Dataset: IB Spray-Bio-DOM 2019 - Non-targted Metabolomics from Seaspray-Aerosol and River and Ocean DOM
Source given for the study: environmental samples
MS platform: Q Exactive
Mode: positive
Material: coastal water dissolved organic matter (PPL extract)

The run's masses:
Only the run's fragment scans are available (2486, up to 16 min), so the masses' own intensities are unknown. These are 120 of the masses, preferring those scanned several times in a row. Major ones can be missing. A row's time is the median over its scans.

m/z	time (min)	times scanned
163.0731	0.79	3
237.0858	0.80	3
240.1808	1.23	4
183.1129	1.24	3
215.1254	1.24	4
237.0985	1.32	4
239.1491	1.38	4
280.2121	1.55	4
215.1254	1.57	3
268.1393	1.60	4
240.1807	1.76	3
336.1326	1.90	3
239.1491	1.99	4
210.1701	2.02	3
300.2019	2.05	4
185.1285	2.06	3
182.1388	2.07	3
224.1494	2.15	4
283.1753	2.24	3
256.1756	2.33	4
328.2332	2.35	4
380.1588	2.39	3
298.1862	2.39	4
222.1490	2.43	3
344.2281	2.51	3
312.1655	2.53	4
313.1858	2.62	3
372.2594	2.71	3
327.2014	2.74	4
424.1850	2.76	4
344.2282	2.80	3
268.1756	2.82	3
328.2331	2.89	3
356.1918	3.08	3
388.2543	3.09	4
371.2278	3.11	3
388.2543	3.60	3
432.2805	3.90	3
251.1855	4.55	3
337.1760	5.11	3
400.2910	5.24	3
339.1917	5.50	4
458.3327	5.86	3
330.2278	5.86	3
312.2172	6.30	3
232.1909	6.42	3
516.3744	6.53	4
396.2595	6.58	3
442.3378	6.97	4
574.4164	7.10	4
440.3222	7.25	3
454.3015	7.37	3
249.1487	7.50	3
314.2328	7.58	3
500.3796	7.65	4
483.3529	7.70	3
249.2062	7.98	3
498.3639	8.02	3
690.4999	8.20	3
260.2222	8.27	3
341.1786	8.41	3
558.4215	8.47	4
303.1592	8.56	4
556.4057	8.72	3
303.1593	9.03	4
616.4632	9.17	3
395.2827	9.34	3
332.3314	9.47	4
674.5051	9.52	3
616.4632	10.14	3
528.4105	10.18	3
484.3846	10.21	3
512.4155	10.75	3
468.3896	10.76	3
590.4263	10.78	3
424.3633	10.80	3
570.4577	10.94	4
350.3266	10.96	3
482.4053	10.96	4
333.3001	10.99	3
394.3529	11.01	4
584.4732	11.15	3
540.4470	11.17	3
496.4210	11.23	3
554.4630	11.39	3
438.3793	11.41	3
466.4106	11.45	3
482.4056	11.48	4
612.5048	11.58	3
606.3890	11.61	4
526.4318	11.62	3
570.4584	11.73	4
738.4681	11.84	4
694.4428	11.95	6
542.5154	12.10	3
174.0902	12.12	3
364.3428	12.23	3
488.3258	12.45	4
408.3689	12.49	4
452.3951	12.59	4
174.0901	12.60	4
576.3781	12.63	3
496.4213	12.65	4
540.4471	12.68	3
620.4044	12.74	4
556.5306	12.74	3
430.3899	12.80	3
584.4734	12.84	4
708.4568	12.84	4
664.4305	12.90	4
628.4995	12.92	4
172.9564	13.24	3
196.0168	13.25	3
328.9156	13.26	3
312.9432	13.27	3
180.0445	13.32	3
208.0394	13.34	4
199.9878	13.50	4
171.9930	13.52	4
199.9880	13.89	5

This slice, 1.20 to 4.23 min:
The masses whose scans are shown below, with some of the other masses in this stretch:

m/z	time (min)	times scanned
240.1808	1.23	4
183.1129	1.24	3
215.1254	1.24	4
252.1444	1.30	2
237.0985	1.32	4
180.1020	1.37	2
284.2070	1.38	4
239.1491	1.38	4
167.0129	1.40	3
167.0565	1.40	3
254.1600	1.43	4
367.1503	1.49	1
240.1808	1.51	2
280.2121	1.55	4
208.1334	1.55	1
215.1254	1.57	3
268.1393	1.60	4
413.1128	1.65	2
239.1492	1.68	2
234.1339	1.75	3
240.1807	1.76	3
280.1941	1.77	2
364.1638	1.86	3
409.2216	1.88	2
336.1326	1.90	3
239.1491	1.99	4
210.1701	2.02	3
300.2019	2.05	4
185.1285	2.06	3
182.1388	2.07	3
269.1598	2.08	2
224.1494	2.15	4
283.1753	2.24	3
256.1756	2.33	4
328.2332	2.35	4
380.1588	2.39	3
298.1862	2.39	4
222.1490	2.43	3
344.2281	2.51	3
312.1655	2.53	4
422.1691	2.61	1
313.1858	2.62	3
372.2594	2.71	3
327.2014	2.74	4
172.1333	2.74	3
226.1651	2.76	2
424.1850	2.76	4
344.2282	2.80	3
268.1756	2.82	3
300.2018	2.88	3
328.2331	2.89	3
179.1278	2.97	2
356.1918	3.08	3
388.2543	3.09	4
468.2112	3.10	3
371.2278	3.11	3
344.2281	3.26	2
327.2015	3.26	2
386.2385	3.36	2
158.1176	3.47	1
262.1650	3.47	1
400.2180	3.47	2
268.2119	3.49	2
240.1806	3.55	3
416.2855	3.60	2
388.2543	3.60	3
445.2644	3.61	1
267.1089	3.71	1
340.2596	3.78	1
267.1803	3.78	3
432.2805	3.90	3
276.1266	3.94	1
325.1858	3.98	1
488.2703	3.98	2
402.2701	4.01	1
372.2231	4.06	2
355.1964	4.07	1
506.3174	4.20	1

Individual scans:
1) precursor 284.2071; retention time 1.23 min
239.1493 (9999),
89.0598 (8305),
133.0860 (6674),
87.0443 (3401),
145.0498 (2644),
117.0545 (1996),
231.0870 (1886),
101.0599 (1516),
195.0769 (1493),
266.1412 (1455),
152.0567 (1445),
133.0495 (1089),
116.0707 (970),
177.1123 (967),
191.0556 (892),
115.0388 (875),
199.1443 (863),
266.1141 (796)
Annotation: Likely formula C12H26O6 ([M+NH4]+, ion C12H30NO6+). Likely class: Organooxygen compounds. This scan alone may not settle the call.
Structure candidates for C12H26O6 [M+NH4]+, most likely first: 3,6,9,12,15-Pentaoxaheptadecan-1-ol, CCOCCOCCOCCOCCOCCO 0.49; other 0.51
Annotated peaks: 87.0443 = C4H7O2+; 89.0598 = C4H9O2+; 101.0599 = C5H9O2+; 115.0388 = C5H7O3+; 117.0545 = C5H9O3+; 133.0495 = C5H9O4+; 145.0498 = C6H9O4+; 239.1493 = C10H23O6+ loss of C2H7N

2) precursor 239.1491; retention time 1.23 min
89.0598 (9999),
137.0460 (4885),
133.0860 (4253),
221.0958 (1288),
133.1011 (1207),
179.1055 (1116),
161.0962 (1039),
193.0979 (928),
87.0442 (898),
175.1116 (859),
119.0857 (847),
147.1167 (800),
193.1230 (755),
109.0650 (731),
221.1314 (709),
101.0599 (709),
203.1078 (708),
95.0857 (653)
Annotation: By mass alone: 137.0460 C5H5N4O+, 89.0598 C4H9O2+. Possible markers: 89.0598 (polyethylene glycol unit).

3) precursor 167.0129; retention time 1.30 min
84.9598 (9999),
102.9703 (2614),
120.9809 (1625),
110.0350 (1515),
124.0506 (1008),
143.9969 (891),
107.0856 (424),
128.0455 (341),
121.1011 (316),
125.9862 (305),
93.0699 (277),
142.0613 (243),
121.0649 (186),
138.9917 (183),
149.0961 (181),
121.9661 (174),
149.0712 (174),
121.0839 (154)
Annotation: Likely inorganic or metal-containing ion.

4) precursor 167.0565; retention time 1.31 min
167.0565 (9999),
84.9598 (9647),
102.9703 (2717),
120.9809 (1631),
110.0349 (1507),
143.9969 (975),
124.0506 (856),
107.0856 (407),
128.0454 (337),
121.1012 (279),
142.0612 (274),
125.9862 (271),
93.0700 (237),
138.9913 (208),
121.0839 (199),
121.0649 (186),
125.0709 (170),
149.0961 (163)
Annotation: Ion formula probably C6H7N4O2+. Much of the strong signal is not assigned to this ion.

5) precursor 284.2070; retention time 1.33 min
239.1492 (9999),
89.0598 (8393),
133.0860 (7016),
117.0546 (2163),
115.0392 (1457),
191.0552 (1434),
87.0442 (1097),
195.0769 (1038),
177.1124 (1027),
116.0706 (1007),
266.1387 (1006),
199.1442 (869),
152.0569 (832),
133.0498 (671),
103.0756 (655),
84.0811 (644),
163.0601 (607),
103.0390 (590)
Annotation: Likely formula C12H26O6 ([M+NH4]+, ion C12H30NO6+). Likely class: Organooxygen compounds.
Structure candidates for C12H26O6 [M+NH4]+, most likely first: 3,6,9,12,15-Pentaoxaheptadecan-1-ol, CCOCCOCCOCCOCCOCCO 0.54; other 0.46
Annotated peaks: 87.0442 = C4H7O2+; 89.0598 = C4H9O2+; 103.0390 = C4H7O3+; 103.0756 = C5H11O2+; 115.0392 = C5H7O3+; 117.0546 = C5H9O3+; 133.0498 = C5H9O4+; 239.1492 = C10H23O6+ loss of C2H7N

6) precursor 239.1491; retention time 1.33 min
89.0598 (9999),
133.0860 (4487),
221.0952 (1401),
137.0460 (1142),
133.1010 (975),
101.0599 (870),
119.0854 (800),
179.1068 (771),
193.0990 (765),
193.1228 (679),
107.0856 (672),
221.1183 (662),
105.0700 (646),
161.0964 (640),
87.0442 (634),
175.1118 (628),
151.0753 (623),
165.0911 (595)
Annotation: Formula candidates: C10H23O6+ 0.50. The first would be C10H22O6 as [M+H]+. If C10H23O6+: peaks explained: 151.0753 C9H11O2+, 119.0854 C9H11+, 107.0856 C8H11+, 105.0700 C8H9+, 101.0599 C5H9O2+, 89.0598 C4H9O2+, 87.0442 C4H7O2+. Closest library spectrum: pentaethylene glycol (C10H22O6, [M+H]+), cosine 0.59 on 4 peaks; too weak to name it.

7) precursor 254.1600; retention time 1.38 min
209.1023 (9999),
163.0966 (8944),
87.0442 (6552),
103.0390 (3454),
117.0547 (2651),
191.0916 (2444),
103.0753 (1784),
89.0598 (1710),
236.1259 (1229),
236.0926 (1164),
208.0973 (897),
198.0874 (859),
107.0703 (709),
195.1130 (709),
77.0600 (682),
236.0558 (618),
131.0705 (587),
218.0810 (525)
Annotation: Likely formula C10H20O6 ([M+NH4]+, ion C10H24NO6+).
Annotated peaks: 77.0600 = C3H9O2+; 87.0442 = C4H7O2+; 89.0598 = C4H9O2+; 103.0390 = C4H7O3+; 103.0753 = C5H11O2+; 107.0703 = C4H11O3+; 117.0547 = C5H9O3+; 131.0705 = C6H11O3+; 163.0966 = C7H15O4+ loss of C3H9NO2; 191.0916 = C8H15O5+; 209.1023 = C8H17O6+ loss of C2H7N

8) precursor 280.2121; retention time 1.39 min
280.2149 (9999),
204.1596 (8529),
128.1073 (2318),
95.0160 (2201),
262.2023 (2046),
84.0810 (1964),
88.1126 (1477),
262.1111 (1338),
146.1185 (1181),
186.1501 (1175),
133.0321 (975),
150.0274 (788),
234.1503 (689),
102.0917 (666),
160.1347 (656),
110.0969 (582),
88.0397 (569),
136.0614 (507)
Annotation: Precursor loses H2O to 262.2023. Formula candidates: C13H30NO5+ 0.85. The first would be C13H29NO5 as [M+H]+. If C13H30NO5+: fragments: 262.2023 C13H28NO4+, 204.1596 C10H22NO3+, 146.1185 C7H16NO2+, 136.0614 C4H10NO4+, 128.1073 C7H14NO+, 110.0969 C7H12N+, 102.0917 C5H12NO+, 88.1126 C5H14N+, 88.0397 C3H6NO2+, 84.0810 C5H10N+.

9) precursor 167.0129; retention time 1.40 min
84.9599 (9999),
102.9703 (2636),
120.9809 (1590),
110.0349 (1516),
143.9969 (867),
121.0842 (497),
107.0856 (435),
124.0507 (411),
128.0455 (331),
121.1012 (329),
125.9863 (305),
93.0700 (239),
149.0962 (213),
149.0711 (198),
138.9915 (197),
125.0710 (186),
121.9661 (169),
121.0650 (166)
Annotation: Likely inorganic or metal-containing ion.

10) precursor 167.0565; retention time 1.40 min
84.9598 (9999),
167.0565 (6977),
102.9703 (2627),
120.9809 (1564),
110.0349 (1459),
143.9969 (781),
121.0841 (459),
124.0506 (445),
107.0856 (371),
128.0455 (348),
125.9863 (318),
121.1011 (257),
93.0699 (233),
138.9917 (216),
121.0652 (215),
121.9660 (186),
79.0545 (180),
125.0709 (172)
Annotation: Ion formula probably C6H7N4O2+. Much of the strong signal is not assigned to this ion.

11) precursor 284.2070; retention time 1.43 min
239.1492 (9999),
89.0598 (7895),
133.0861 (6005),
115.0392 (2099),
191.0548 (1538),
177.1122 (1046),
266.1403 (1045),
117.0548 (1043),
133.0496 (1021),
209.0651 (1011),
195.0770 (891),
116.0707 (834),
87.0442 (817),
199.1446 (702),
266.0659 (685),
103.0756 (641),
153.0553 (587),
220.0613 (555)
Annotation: Likely formula C12H26O6 ([M+NH4]+, ion C12H30NO6+). Likely class: Organooxygen compounds.
Structure candidates for C12H26O6 [M+NH4]+, most likely first: 3,6,9,12,15-Pentaoxaheptadecan-1-ol, CCOCCOCCOCCOCCOCCO 0.41; other 0.59
Annotated peaks: 87.0442 = C4H7O2+; 89.0598 = C4H9O2+; 103.0756 = C5H11O2+; 115.0392 = C5H7O3+; 117.0548 = C5H9O3+; 133.0496 = C5H9O4+; 239.1492 = C10H23O6+ loss of C2H7N

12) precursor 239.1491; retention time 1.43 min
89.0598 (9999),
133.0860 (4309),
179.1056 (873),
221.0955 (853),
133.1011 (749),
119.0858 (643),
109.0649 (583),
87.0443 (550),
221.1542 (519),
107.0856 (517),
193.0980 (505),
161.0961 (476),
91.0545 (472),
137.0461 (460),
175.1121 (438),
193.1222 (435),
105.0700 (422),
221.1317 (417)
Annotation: Formula candidates: C10H23O6+ 0.62. The first would be C10H22O6 as [M+H]+. If C10H23O6+: assigned product ions: 119.0858 C9H11+, 109.0649 C7H9O+, 107.0856 C8H11+, 105.0700 C8H9+, 91.0545 C7H7+, 89.0598 C4H9O2+, 87.0443 C4H7O2+. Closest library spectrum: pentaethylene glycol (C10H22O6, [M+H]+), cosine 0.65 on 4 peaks; too weak to name it.

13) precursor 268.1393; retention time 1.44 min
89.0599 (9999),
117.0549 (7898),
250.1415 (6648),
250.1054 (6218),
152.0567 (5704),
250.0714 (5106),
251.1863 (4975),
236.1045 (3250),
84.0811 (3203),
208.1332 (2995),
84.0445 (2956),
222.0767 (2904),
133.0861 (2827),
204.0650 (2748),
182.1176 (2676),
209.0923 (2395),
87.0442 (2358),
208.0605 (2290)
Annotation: Ion formula probably C10H22NO7+. This spectrum alone may not be enough to confirm it.

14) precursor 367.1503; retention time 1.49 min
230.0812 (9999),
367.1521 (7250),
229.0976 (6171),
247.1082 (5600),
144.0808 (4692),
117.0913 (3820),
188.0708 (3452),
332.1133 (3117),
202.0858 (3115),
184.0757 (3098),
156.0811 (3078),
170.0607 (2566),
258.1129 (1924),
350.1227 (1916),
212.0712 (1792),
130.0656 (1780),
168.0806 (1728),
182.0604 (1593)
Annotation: Precursor loses NH3 to 350.1227, H2O + NH3 to 332.1133. Formula candidates: C17H23N2O7+ 0.91. The first would be C17H22N2O7 as [M+H]+. If C17H23N2O7+: fragment formulas: 332.1133 C17H18NO6+, 258.1129 C15H16NO3+, 247.1082 C13H15N2O3+, 230.0812 C13H12NO3+, 229.0976 C13H13N2O2+, 202.0858 C12H12NO2+, 188.0708 C11H10NO2+, 184.0757 C12H10NO+, 182.0604 C12H8NO+, 170.0607 C11H8NO+, 168.0806 C12H10N+, 156.0811 C11H10N+, 144.0808 C10H10N+, 130.0656 C9H8N+, 117.0913 C6H13O2+.

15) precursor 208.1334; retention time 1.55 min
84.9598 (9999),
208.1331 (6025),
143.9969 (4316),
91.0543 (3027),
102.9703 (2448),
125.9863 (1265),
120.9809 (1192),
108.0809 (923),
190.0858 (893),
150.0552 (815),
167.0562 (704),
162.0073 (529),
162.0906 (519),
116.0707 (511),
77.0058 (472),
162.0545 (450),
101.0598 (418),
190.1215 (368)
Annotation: Composition C12H18NO2+; not identified further. Much of the strong signal is not assigned to this ion.

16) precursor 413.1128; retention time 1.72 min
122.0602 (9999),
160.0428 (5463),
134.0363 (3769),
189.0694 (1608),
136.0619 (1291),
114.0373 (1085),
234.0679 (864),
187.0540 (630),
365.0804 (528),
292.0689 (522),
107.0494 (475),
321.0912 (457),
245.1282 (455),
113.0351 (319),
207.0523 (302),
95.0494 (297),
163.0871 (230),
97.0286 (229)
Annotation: Formula candidates: C16H21N4O7S+ 0.69. The first would be C16H20N4O7S as [M+H]+. If C16H21N4O7S+: assigned ions: 321.0912 C15H17N2O4S+, 245.1282 C14H17N2O2+, 160.0428 C6H10NO2S+, 122.0602 C7H8NO+, 114.0373 C5H8NS+, 107.0494 C7H7O+.

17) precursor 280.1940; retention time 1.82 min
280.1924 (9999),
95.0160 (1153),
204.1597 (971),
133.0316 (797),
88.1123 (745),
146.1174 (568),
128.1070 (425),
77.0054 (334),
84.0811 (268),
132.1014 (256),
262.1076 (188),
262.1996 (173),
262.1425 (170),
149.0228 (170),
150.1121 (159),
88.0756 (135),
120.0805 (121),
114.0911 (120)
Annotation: By mass alone: 146.1174 C7H16NO2+, 88.1123 C5H14N+, 88.0756 C4H10NO+. Formula candidates: C13H30NO3S+ 0.27.

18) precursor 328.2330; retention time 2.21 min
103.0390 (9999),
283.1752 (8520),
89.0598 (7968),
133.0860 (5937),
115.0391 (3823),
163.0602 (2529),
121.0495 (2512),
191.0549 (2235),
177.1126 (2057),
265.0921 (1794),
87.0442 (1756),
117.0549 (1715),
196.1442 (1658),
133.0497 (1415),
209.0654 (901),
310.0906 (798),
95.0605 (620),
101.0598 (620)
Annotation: Likely formula C14H30O7 ([M+NH4]+, ion C14H34NO7+). Likely class: Organooxygen compounds. This scan alone may not settle the call.
Structure candidates for C14H30O7 [M+NH4]+, most likely first: CCOCCOCCOCCOCCOCCOCCO 0.27; CCC(O)COCCOCCOCCOCCOCCO 0.03; other 0.70
Annotated peaks: 87.0442 = C4H7O2+; 89.0598 = C4H9O2+; 101.0598 = C5H9O2+; 103.0390 = C4H7O3+; 115.0391 = C5H7O3+; 117.0549 = C5H9O3+; 121.0495 = C4H9O4+; 133.0497 = C5H9O4+; 163.0602 = C6H11O5+; 177.1126 = C8H17O4+; 283.1752 = C12H27O7+ loss of C2H7N

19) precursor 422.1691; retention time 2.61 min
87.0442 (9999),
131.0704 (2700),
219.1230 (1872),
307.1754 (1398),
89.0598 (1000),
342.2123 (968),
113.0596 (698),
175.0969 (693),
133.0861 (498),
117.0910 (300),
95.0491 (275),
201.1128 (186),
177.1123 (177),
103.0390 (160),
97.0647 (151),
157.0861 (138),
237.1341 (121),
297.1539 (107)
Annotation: By mass alone: 131.0704 C6H11O3+, 113.0596 C6H9O2+, 89.0598 C4H9O2+, 87.0442 C4H7O2+. Formula candidates: C16H29N3O8P+ 0.43; C14H32NO11S+ 0.22.

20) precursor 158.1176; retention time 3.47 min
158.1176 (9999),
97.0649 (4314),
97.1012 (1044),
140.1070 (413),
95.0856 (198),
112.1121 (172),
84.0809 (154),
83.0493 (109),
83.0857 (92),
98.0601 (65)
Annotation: Composition C8H16NO2+; not identified further.
Annotated peaks: 95.0856 = C7H11+ loss of CH5NO2; 97.0649 = C6H9O+ loss of C2H7NO; 97.1012 = C7H13+ loss of CH3NO2; 140.1070 = C8H14NO+ loss of H2O; 158.1176 = precursor

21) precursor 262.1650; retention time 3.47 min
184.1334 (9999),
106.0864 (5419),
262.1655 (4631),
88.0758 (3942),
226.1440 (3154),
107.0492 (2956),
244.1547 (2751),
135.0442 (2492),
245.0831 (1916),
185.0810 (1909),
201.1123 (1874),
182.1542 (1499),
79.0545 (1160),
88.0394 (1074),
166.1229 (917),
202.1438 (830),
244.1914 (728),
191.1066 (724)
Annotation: Ion formula probably C12H24NO5+.
Annotated peaks: 79.0545 = C6H7+; 88.0394 = C3H6NO2+; 88.0758 = C4H10NO+; 106.0864 = C4H12NO2+; 107.0492 = C7H7O+; 135.0442 = C8H7O2+; 166.1229 = C10H16NO+; 182.1542 = C11H20NO+ loss of CH4O4; 184.1334 = C10H18NO2+ loss of C2H6O3; 185.0810 = C9H13O4+; 191.1066 = C12H15O2+; 201.1123 = C10H17O4+ loss of C2H7NO; 202.1438 = C10H20NO3+ loss of C2H4O2; 226.1440 = C12H20NO3+ loss of 2 H2O; 244.1547 = C12H22NO4+ loss of H2O; 262.1655 = precursor

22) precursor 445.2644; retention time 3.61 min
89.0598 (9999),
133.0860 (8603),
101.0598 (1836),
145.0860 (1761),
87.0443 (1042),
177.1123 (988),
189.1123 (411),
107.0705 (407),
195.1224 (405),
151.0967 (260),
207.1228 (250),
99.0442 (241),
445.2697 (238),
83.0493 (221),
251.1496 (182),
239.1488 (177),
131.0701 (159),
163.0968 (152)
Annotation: Likely formula C19H40O11 ([M+H]+, ion C19H41O11+).
Annotated peaks: 87.0443 = C4H7O2+; 89.0598 = C4H9O2+; 101.0598 = C5H9O2+; 107.0705 = C4H11O3+; 145.0860 = C7H13O3+; 177.1123 = C8H17O4+; 189.1123 = C9H17O4+; 195.1224 = C8H19O5+; 445.2697 = precursor

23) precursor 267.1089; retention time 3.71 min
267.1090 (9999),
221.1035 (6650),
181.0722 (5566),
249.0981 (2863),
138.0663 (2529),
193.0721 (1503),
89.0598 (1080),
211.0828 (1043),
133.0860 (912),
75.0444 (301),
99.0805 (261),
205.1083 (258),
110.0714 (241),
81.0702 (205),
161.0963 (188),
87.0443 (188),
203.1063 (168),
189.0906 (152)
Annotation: Tentative: 1-(3-carboxypropyl)-3,7-dimethylxanthine (C11H14N4O4, [M+H]+), Cn1cnc2c1c(=O)n(CCCC(=O)O)c(=O)n2C, or a close isomer. (Organoheterocyclic compounds / Imidazopyrimidines).
Annotated peaks: 87.0443 = C4H7O2+; 110.0714 = C5H8N3+; 138.0663 = C6H8N3O+; 181.0722 = C7H9N4O2+ loss of C4H6O2; 193.0721 = C8H9N4O2+ loss of C3H6O2; 205.1083 = C10H13N4O+ loss of CH2O3; 211.0828 = C8H11N4O3+ loss of C3H4O; 221.1035 = C10H13N4O2+ loss of CH2O2; 249.0981 = C11H13N4O3+ loss of H2O; 267.1090 = precursor

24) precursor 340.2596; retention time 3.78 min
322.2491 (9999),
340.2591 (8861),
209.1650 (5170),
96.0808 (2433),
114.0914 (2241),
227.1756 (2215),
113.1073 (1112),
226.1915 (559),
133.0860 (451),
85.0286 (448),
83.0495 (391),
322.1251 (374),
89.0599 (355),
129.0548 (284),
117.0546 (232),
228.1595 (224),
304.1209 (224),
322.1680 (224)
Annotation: Composition C18H34N3O3+; not identified further. Likely class: Lactams.
Annotated peaks: 85.0286 = C4H5O2+; 96.0808 = C6H10N+; 113.1073 = C6H13N2+; 114.0914 = C6H12NO+; 209.1650 = C12H21N2O+; 226.1915 = C12H24N3O+; 227.1756 = C12H23N2O2+; 322.2491 = C18H32N3O2+ loss of H2O; 340.2591 = precursor

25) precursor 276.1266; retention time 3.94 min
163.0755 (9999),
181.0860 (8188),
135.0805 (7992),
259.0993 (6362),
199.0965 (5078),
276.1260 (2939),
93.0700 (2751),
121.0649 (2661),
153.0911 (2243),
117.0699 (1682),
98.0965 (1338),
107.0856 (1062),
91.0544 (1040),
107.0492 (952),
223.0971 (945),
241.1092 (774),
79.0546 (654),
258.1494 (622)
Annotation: Composition C12H22NO4S+; not identified further.
Annotated peaks: 79.0546 = C6H7+; 91.0544 = C7H7+; 93.0700 = C7H9+; 107.0492 = C7H7O+; 107.0856 = C8H11+; 117.0699 = C9H9+; 121.0649 = C8H9O+; 135.0805 = C9H11O+; 153.0911 = C9H13O2+; 163.0755 = C10H11O2+; 181.0860 = C10H13O3+; 199.0965 = C10H15O4+ loss of C2H7NS; 259.0993 = C12H19O4S+ loss of NH3; 276.1260 = precursor

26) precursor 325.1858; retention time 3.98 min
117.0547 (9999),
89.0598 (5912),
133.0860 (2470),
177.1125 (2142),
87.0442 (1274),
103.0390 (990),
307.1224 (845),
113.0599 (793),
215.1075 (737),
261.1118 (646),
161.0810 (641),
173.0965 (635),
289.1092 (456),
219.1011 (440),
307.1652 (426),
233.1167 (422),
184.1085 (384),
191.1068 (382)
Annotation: Likely formula C14H28O8 ([M+H]+, ion C14H29O8+).
Annotated peaks: 87.0442 = C4H7O2+; 89.0598 = C4H9O2+; 103.0390 = C4H7O3+; 113.0599 = C6H9O2+; 117.0547 = C5H9O3+; 161.0810 = C7H13O4+; 173.0965 = C12H13O+; 177.1125 = C8H17O4+

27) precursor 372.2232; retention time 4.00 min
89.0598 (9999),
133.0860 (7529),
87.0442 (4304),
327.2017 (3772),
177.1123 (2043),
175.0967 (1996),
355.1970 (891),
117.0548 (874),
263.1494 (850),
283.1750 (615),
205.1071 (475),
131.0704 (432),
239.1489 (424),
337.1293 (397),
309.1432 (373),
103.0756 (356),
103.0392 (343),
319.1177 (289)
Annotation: Likely formula C15H30O9 ([M+NH4]+, ion C15H34NO9+). Likely class: Carboxylic acids and derivatives.
Structure candidates for C15H30O9 [M+NH4]+, most likely first: O=C(O)CCOCCOCCOCCOCCOCCOCCO 0.43; COC(=O)COCCOCCOCCOCCOCCOCCO 0.09; other 0.48
Annotated peaks: 87.0442 = C4H7O2+; 89.0598 = C4H9O2+; 117.0548 = C5H9O3+; 131.0704 = C6H11O3+; 175.0967 = C8H15O4+; 177.1123 = C8H17O4+; 239.1489 = C10H23O6+; 263.1494 = C12H23O6+; 283.1750 = C12H27O7+ loss of C3H7NO2; 327.2017 = C14H31O8+ loss of CH3NO; 355.1970 = C15H31O9+ loss of NH3

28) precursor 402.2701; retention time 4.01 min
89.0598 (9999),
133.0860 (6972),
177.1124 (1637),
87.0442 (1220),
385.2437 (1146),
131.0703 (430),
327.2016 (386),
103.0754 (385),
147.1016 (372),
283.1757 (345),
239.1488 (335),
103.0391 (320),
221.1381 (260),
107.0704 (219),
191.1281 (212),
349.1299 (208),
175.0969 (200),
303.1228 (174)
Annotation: Likely formula C17H36O9 ([M+NH4]+, ion C17H40NO9+). Likely class: Organooxygen compounds.
Annotated peaks: 87.0442 = C4H7O2+; 89.0598 = C4H9O2+; 131.0703 = C6H11O3+; 177.1124 = C8H17O4+; 385.2437 = C17H37O9+ loss of NH3

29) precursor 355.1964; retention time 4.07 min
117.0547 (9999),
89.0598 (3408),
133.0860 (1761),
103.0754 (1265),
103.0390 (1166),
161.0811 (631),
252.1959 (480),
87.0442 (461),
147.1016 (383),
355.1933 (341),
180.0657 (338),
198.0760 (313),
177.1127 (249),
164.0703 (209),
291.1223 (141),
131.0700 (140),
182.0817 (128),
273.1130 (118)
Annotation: Comes out with scan 27, and the two masses fit one molecule, C15H30O9, as [M+NH4]+ there and [M+H]+ here. [M+H]+ of C15H30O9; best candidate, uncertain: COC(=O)COCCOCCOCCOCCOCCOCCO. Likely class: Carboxylic acids and derivatives.
Structure candidates for C15H30O9 [M+H]+, most likely first: COC(=O)COCCOCCOCCOCCOCCOCCO 0.60; other 0.40
Annotated peaks: 87.0442 = C4H7O2+; 89.0598 = C4H9O2+; 103.0390 = C4H7O3+; 103.0754 = C5H11O2+; 117.0547 = C5H9O3+; 161.0811 = C7H13O4+; 355.1933 = precursor

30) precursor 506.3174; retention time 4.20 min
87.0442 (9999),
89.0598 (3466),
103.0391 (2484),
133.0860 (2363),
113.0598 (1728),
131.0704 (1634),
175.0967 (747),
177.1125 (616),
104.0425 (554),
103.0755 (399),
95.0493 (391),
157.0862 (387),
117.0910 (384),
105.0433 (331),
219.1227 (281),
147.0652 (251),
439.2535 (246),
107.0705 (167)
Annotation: Ion formula probably C21H48NO12+. Likely class: Organooxygen compounds.
Structure candidates for C21H44O12 [M+NH4]+, most likely first: OCCOCCOCC(COCCOCCO)(COCCOCCO)COCCOCCO 0.10; COC(O)COCCOCCOCCOCCOCCOCCOCCOCCOCCO 0.05; other 0.85
Annotated peaks: 87.0442 = C4H7O2+; 89.0598 = C4H9O2+; 103.0391 = C4H7O3+; 113.0598 = C6H9O2+; 131.0704 = C6H11O3+; 175.0967 = C8H15O4+; 177.1125 = C8H17O4+

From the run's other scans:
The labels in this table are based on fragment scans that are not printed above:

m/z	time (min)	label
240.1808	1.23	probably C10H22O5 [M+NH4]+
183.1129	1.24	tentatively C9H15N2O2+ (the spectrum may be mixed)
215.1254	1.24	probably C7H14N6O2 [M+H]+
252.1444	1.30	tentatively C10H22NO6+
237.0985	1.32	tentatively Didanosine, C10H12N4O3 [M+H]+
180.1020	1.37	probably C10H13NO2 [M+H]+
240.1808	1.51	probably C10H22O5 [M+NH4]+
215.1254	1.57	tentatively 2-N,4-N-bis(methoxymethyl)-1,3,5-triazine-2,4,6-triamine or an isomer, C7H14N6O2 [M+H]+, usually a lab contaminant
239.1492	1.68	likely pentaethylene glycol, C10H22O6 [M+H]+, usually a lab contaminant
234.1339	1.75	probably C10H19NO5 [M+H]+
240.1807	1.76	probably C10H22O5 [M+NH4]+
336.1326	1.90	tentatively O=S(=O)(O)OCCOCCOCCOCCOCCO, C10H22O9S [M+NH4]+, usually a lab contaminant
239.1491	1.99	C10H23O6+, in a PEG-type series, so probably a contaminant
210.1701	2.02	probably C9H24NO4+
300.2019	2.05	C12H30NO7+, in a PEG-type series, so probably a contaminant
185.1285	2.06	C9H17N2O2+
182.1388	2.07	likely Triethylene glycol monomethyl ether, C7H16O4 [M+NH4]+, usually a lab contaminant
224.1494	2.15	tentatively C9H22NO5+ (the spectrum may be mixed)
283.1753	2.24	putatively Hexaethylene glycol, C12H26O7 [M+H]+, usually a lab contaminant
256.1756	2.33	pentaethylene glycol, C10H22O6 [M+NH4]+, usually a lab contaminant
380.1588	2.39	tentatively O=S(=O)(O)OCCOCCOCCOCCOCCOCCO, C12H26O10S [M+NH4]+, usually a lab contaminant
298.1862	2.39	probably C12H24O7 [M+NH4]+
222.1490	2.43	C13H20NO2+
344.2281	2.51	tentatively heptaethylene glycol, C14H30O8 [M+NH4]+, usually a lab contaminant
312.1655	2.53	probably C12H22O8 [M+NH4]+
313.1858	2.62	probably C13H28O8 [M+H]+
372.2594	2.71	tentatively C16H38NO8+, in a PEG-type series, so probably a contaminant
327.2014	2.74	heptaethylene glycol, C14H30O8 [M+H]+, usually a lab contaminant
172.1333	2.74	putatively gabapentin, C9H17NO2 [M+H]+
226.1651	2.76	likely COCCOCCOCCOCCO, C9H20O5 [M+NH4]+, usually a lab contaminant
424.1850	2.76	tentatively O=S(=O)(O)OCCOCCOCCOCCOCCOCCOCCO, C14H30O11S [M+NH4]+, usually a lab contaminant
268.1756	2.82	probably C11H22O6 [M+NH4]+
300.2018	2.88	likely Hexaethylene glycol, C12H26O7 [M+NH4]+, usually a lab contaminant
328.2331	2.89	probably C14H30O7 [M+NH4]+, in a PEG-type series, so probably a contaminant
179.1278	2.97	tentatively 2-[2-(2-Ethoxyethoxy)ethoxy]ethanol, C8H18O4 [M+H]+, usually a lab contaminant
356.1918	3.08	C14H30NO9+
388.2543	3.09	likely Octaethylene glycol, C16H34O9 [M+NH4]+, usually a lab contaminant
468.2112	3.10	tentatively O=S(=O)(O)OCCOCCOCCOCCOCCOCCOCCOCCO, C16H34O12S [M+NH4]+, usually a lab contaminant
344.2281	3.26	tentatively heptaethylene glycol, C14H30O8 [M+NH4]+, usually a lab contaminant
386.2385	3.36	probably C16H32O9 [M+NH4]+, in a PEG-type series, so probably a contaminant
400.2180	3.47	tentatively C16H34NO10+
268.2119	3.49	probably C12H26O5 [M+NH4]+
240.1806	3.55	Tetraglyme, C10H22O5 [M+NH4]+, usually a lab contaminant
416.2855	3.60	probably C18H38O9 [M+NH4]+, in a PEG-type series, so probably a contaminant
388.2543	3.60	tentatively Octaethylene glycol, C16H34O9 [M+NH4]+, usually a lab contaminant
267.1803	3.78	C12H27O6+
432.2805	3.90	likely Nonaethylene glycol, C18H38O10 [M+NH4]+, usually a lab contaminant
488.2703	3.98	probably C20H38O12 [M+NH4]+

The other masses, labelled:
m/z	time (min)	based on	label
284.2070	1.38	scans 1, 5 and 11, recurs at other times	probably C12H26O6 [M+NH4]+ (perhaps background, or a peak's tail)
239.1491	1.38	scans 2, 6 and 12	unknown
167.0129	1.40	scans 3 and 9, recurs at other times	probably an inorganic or metal-containing ion (perhaps background, or a peak's tail)
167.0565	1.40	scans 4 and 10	tentatively C6H7N4O2+ (the spectrum may be mixed)
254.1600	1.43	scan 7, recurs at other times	probably C10H20O6 [M+NH4]+ (perhaps background, or a peak's tail)
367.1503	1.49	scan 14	unknown
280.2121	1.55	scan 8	unknown
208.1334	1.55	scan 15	probably C12H18NO2+ (the spectrum may be mixed)
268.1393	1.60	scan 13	tentatively C10H22NO7+
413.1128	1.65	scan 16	unknown
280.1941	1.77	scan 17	unknown
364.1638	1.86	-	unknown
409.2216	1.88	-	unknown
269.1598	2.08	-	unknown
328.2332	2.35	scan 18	probably C14H30O7 [M+NH4]+, in a PEG-type series, so probably a contaminant
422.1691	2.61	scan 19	unknown
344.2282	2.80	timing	probably [M+NH4]+ of the molecule that gives 327.2014 (heptaethylene glycol), usually a lab contaminant
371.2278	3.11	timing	probably [M+H]+ of the molecule that gives 388.2543 (likely Octaethylene glycol), usually a lab contaminant
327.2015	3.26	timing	probably [M+H]+ of the molecule that gives 344.2281 (tentatively heptaethylene glycol), usually a lab contaminant
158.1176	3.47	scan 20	C8H16NO2+
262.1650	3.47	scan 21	tentatively C12H24NO5+
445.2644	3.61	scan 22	probably C19H40O11 [M+H]+
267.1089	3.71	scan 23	tentatively 1-(3-carboxypropyl)-3,7-dimethylxanthine or an isomer, C11H14N4O4 [M+H]+
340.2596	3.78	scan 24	C18H34N3O3+
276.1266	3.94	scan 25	C12H22NO4S+
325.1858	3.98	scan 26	probably C14H28O8 [M+H]+
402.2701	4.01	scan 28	probably C17H36O9 [M+NH4]+, in a PEG-type series, so probably a contaminant
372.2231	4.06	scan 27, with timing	probably [M+NH4]+ of the molecule that gives 355.1964 (tentatively COC(=O)COCCOCCOCCOCCOCCOCCO), usually a lab contaminant
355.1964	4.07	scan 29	tentatively COC(=O)COCCOCCOCCOCCOCCOCCO, C15H30O9 [M+H]+, usually a lab contaminant
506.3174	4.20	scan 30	tentatively C21H48NO12+, in a PEG-type series, so probably a contaminant

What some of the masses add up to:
- At 2.74 min, 2 masses probably come from one molecule, heptaethylene glycol (C14H30O8), usually a lab contaminant: 327.2014 [M+H]+ and 344.2282 [M+NH4]+.
- At 3.09 min, 2 masses probably come from one molecule, likely Octaethylene glycol (C16H34O9), usually a lab contaminant: 388.2543 [M+NH4]+ and 371.2278 [M+H]+.
- At 3.26 min, 2 masses probably come from one molecule, tentatively heptaethylene glycol (C14H30O8), usually a lab contaminant: 344.2281 [M+NH4]+ and 327.2015 [M+H]+.
- At 4.07 min, 2 masses probably come from one molecule, tentatively COC(=O)COCCOCCOCCOCCOCCOCCO (C15H30O9), usually a lab contaminant: 355.1964 [M+H]+ and 372.2231 [M+NH4]+.